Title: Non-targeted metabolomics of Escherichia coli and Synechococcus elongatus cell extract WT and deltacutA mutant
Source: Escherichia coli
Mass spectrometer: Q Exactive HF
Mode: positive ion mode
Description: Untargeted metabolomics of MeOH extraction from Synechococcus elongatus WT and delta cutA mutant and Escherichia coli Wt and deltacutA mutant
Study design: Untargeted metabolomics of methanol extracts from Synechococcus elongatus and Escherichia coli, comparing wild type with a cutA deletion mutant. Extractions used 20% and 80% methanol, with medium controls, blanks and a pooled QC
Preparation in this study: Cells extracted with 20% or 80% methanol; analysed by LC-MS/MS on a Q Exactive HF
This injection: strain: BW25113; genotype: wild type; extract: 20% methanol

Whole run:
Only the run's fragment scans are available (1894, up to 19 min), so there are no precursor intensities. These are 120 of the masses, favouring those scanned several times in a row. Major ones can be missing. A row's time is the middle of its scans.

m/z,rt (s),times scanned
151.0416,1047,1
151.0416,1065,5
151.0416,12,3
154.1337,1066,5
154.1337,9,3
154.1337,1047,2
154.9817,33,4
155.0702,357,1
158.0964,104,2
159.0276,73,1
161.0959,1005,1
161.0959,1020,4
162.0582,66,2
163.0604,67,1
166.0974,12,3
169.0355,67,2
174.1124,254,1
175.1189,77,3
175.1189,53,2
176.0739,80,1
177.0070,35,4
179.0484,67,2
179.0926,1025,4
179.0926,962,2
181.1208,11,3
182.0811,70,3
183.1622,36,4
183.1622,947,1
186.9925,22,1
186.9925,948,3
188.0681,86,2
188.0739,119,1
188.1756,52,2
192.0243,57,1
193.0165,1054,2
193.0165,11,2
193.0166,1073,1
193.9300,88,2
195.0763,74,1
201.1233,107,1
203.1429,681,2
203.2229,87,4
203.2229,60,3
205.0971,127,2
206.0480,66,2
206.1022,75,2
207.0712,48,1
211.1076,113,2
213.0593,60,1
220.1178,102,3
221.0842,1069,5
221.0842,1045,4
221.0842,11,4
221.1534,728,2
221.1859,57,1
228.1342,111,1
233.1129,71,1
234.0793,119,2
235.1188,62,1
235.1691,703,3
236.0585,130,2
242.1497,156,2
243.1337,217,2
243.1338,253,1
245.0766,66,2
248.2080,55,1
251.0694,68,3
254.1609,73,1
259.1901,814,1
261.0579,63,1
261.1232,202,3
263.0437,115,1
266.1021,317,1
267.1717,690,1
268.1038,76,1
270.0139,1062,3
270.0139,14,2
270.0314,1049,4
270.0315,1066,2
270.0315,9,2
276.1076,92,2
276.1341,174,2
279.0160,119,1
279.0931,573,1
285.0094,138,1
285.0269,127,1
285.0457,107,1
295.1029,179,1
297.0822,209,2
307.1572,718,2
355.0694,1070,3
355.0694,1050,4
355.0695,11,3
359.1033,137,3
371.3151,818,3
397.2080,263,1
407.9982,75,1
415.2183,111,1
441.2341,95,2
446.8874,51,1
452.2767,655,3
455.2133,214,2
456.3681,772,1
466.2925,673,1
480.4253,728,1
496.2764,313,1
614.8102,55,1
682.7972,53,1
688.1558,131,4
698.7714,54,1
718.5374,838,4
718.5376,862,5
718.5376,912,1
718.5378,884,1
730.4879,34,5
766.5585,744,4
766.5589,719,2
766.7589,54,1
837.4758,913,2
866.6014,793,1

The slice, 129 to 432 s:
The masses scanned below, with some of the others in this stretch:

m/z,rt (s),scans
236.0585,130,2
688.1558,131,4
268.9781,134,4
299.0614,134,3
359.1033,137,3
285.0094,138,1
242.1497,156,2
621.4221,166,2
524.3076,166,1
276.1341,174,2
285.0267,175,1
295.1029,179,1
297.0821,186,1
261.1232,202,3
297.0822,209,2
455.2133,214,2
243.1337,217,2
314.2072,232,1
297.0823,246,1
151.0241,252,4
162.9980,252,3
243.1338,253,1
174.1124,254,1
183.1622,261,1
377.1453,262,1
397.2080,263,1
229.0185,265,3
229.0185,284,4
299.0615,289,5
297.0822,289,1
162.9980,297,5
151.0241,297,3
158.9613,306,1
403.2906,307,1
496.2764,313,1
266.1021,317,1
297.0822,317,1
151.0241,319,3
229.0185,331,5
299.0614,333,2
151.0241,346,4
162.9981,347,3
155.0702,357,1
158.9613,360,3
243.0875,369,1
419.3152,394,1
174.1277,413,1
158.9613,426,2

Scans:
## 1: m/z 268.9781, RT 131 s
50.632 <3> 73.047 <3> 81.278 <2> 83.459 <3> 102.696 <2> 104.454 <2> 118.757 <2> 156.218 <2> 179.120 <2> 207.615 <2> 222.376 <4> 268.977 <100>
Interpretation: Reads as siloxane background ion. This scan alone may not settle the call. (p = 0.93)

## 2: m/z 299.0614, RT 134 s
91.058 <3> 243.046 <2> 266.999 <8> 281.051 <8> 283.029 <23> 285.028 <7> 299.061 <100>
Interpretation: Reads as metal adduct ion. (p = 0.52)

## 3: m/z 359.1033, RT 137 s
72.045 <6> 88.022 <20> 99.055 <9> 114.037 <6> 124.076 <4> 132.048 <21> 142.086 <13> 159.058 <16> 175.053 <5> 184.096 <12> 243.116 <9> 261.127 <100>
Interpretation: Likely Phosphopantetheine, CC(C)(COP(=O)(O)O)C(O)C(=O)NCCC(=O)NCCS (C11H23N2O7PS, [M+H]+). (p = 0.80). Class: Organic phosphoric acids and derivatives.
Fragment ions: 72.045: C3H6NO+ | 88.022: C3H6NS+ | 99.055: C4H7N2O+ | 114.037: C5H8NS+ | 124.076: C7H10NO+ | 132.048: C5H10NOS+ (*CCC(=O)NCCS) | 142.086: C7H12NO2+ | 159.058: C6H11N2OS+ | 175.053: C6H11N2O2S+ (*C(=O)NCCC(=O)NCCS) | 184.096: C9H14NO3+ | 261.127: C11H21N2O3S+ (*CC(C)(C)C(O)C(=O)NCCC(=O)NCCS)
Chance of each structure for C11H23N2O7PS [M+H]+: 0.80 Phosphopantetheine, CC(C)(COP(=O)(O)O)C(O)C(=O)NCCC(=O)NCCS | 0.20 other

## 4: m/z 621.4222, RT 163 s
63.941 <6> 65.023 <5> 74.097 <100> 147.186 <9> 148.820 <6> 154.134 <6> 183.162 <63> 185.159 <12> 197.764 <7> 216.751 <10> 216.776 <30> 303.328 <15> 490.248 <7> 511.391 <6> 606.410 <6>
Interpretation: Fragments with one fitting formula: 154.134 C8H16N3+, 74.097 C4H12N+. No formula scored well. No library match.

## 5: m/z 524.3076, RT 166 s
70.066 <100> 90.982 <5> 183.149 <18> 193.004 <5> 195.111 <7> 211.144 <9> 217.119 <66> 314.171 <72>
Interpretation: Ion C25H42N5O7+, likely [M+H]+ of C25H41N5O7; structure open. (p = 0.93). Class: Polypeptides. This scan alone may not settle the call.
Fragment ions: 70.066: C4H8N+ | 183.149: C10H19N2O+ | 211.144: C11H19N2O2+ | 217.119: C9H17N2O4+ | 314.171: C14H24N3O5+
Chance of each structure for C25H41N5O7 [M+H]+: 0.11 CCC(C)C(NC(=O)C1CCCN1)C(=O)N1CCCC1C(=O)N1CCCC1C(=O)NC(C(=O)O)C(C)O (in silico) | 0.89 other

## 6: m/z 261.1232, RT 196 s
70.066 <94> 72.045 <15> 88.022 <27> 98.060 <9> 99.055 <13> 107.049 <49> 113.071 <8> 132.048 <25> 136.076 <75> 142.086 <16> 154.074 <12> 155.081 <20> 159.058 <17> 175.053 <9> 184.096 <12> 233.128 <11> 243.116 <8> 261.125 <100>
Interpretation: cyclo(tyrosyl-prolyl), O=C1NC(Cc2ccc(O)cc2)C(=O)N2CCCC12 or a close isomer (C14H16N2O3, [M+H]+). (p = 1.00). Class: Carboxylic acids and derivatives.
Fragment ions: 70.066: C4H8N+ | 72.045: C3H6NO+ | 98.060: C5H8NO+ | 99.055: C4H7N2O+ | 107.049: C7H7O+ | 113.071: C5H9N2O+ | 136.076: C8H10NO+ | 142.086: C7H12NO2+ | 154.074: C7H10N2O2+• | 155.081: C7H11N2O2+ | 184.096: C9H14NO3+ | 261.125: precursor

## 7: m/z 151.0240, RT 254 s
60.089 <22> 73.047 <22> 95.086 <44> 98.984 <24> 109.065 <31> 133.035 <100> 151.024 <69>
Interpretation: No formula scored well. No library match.

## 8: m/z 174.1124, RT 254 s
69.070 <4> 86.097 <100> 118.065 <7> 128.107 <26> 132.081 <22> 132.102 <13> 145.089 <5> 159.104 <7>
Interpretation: [M+H]+ of C8H15NO3; a weak lead is N-acetyl-l-leucine, CC(=O)NC(CC(C)C)C(=O)O or something close to it. (p = 0.56). Class: Carboxylic acids and derivatives.
Fragment ions: 69.070: C5H9+ | 86.097: C5H12N+ | 128.107: C7H14NO+ | 132.102: C6H14NO2+

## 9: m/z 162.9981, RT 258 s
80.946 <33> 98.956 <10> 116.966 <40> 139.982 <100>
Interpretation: Reads as inorganic or metal-containing ion. (p = 0.80)

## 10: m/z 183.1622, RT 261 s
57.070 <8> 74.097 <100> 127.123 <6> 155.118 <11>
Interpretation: Fragments with one fitting formula: 127.123 C7H15N2+, 74.097 C4H12N+. No formula scored well. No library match.

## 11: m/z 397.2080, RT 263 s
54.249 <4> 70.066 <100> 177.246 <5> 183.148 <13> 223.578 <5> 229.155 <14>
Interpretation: Ion C18H29N4O6+, likely [M+H]+ of C18H28N4O6; structure open. (p = 0.78).
Fragment ions: 70.066: C4H8N+ | 229.155: C11H21N2O3+

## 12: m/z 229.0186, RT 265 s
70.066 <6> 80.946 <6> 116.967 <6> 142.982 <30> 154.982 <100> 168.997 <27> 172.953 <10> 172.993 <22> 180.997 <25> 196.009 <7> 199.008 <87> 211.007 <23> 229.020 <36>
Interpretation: Mass differences fit H2O to 211.007, CH2O to 199.008, C2H4O2 to 168.997. No formula scored well. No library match.

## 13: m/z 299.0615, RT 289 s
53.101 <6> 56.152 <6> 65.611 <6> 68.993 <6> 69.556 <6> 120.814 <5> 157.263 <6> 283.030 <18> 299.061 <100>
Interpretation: Reads as metal adduct ion. This scan alone may not settle the call. (p = 0.73)

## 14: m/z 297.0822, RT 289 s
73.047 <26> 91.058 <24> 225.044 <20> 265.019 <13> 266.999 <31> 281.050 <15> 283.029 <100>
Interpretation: Probably not a sample metabolite as such: iron adduct ion, FeC10H25O4S+. (p = 0.68)

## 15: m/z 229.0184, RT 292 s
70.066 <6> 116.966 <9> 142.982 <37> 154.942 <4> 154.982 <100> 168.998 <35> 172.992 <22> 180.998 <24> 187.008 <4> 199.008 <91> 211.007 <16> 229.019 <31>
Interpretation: Mass differences fit H2O to 211.007, CH2O to 199.008, C2H4O2 to 168.998. No formula scored well. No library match.

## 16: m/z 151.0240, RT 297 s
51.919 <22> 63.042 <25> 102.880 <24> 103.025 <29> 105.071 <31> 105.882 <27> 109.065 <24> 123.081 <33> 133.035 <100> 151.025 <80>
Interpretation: No formula scored well. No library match.

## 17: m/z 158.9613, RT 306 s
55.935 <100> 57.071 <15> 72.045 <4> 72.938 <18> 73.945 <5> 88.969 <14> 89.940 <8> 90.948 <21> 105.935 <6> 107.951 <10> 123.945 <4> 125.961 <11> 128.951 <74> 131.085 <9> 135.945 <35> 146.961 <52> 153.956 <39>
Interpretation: Reads as inorganic or metal-containing ion. (p = 0.80)

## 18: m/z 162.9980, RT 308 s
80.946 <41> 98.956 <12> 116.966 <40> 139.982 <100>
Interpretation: Reads as inorganic or metal-containing ion. (p = 0.80)

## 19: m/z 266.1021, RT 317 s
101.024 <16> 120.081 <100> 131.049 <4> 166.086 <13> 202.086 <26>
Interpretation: Likely N-succinyl-phenylalanine, O=C(O)CCC(=O)NC(Cc1ccccc1)C(=O)O (C13H15NO5, [M+H]+). (p = 0.75). Class: Carboxylic acids and derivatives.
Fragment ions: 101.024: C4H5O3+ (*C(=O)CCC(=O)O) | 120.081: C8H10N+ phenylalanine immonium | 131.049: C9H7O+ | 166.086: C9H12NO2+ (*NC(Cc1ccccc1)C(=O)O) | 202.086: C12H12NO2+
Chance of each structure for C13H15NO5 [M+H]+: 0.75 N-succinyl-phenylalanine, O=C(O)CCC(=O)NC(Cc1ccccc1)C(=O)O | 0.25 other

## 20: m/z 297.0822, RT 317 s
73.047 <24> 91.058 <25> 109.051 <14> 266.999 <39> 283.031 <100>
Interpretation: Reads as siloxane background ion. This scan alone may not settle the call. (p = 0.93)

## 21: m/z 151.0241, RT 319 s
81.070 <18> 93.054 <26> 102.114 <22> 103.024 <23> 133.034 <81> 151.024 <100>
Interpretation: No formula scored well. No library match.

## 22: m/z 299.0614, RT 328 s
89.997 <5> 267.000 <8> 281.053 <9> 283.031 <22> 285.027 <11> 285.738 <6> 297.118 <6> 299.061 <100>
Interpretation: Reads as metal adduct ion. (p = 0.52)

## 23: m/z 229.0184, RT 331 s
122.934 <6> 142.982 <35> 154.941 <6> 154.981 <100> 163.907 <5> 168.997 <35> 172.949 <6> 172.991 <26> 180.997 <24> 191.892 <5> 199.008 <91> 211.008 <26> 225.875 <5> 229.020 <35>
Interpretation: Mass differences fit H2O to 211.008, CH2O to 199.008, C2H4O2 to 168.997. No formula scored well. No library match.

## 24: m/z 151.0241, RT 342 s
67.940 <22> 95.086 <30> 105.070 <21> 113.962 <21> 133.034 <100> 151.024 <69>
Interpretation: No formula scored well. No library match.

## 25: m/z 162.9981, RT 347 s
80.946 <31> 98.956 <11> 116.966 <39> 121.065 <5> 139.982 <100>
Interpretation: Reads as inorganic or metal-containing ion. (p = 0.80)

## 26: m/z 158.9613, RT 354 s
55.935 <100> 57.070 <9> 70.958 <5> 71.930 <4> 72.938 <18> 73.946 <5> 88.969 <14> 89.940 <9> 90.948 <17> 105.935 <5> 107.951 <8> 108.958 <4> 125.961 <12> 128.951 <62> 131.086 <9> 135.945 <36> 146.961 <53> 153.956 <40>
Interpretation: Reads as inorganic or metal-containing ion. (p = 0.80)

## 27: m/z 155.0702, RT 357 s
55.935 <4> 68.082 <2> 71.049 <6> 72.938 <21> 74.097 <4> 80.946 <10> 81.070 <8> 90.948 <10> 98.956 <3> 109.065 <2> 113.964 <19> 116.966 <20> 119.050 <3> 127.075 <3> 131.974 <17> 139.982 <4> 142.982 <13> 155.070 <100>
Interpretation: Best ion formula, uncertain: C8H11O3+. The call may need more than this one scan. Much of the strong signal is not assigned to this ion.

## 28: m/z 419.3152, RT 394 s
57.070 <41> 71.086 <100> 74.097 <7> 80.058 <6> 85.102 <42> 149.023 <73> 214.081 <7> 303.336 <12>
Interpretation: Tentative formulas, best first: C26H43O4+ 0.82. Top candidate: [M+H]+ of C26H42O4. Assuming C26H43O4+: assigned product ions: 149.023 C8H5O3+, 85.102 C6H13+, 71.086 C5H11+, 57.070 C4H9+. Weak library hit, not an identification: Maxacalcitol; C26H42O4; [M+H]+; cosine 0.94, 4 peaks.

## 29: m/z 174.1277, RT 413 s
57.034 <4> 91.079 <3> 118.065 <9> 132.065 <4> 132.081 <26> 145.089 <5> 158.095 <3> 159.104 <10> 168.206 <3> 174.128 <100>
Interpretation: Likely 2,2,4-Trimethyl-1,2-dihydroquinoline, CC1=CC(C)(C)Nc2ccccc21 (C12H15N, [M+H]+). (p = 0.81).
Fragment ions: 118.065: C8H8N+ | 132.081: C9H10N+ | 145.089: C10H11N+• | 159.104: C11H13N+• | 174.128: precursor
Chance of each structure for C12H15N [M+H]+: 0.81 2,2,4-Trimethyl-1,2-dihydroquinoline, CC1=CC(C)(C)Nc2ccccc21 | 0.19 other

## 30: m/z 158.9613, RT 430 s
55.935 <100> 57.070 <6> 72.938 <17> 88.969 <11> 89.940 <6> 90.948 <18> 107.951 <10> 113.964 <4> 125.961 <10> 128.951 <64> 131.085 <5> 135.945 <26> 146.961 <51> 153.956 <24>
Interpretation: Reads as inorganic or metal-containing ion. (p = 0.80)

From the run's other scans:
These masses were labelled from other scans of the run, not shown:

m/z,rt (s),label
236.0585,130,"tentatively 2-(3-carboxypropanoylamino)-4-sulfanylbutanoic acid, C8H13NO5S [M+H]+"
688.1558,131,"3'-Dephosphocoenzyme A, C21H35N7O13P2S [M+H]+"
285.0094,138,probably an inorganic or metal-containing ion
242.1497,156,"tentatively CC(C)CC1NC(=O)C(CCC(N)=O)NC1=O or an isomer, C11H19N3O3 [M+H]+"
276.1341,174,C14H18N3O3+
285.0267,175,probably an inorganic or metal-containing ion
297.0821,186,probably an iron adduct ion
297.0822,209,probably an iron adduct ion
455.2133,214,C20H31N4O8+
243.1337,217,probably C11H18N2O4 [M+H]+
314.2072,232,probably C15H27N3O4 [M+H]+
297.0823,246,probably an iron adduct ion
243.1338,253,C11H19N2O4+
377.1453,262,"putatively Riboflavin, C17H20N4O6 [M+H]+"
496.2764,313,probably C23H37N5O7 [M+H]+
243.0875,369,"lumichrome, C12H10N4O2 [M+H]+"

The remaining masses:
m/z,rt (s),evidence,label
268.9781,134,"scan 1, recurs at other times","probably a siloxane background ion (perhaps background, or a peak's tail)"
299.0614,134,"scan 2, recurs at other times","probably a metal adduct ion (perhaps background, or a peak's tail)"
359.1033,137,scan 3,"likely Phosphopantetheine, C11H23N2O7PS [M+H]+"
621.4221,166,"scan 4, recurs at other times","unlabelled (perhaps background, or a peak's tail)"
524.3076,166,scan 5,probably C25H41N5O7 [M+H]+
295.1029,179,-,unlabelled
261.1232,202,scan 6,"cyclo(tyrosyl-prolyl) or an isomer, C14H16N2O3 [M+H]+"
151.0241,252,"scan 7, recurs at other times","unlabelled (perhaps background, or a peak's tail)"
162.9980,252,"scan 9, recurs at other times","probably an inorganic or metal-containing ion (perhaps background, or a peak's tail)"
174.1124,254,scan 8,"tentatively N-acetyl-l-leucine or an isomer, C8H15NO3 [M+H]+"
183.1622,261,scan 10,unlabelled
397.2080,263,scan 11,probably C18H28N4O6 [M+H]+
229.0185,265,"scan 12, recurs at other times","unlabelled (perhaps background, or a peak's tail)"
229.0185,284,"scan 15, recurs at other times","unlabelled (perhaps background, or a peak's tail)"
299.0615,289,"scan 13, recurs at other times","probably a metal adduct ion (perhaps background, or a peak's tail)"
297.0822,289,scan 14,probably an iron adduct ion
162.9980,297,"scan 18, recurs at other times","probably an inorganic or metal-containing ion (perhaps background, or a peak's tail)"
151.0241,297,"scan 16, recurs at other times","unlabelled (perhaps background, or a peak's tail)"
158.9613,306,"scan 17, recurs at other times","probably an inorganic or metal-containing ion (perhaps background, or a peak's tail)"
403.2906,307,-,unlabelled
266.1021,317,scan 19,"likely N-succinyl-phenylalanine, C13H15NO5 [M+H]+"
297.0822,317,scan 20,probably a siloxane background ion
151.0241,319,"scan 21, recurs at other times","unlabelled (perhaps background, or a peak's tail)"
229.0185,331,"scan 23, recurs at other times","unlabelled (perhaps background, or a peak's tail)"
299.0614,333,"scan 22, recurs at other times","probably a metal adduct ion (perhaps background, or a peak's tail)"
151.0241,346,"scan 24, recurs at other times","unlabelled (perhaps background, or a peak's tail)"
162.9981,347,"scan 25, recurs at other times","probably an inorganic or metal-containing ion (perhaps background, or a peak's tail)"
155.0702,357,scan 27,tentatively C8H11O3+ (the spectrum may be mixed)
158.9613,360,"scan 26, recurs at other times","probably an inorganic or metal-containing ion (perhaps background, or a peak's tail)"
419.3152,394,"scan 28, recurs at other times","unlabelled (perhaps background, or a peak's tail)"
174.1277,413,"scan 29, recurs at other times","likely 2,2,4-Trimethyl-1,2-dihydroquinoline, C12H15N [M+H]+, usually a lab contaminant (perhaps background, or a peak's tail)"
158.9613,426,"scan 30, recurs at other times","probably an inorganic or metal-containing ion (perhaps background, or a peak's tail)"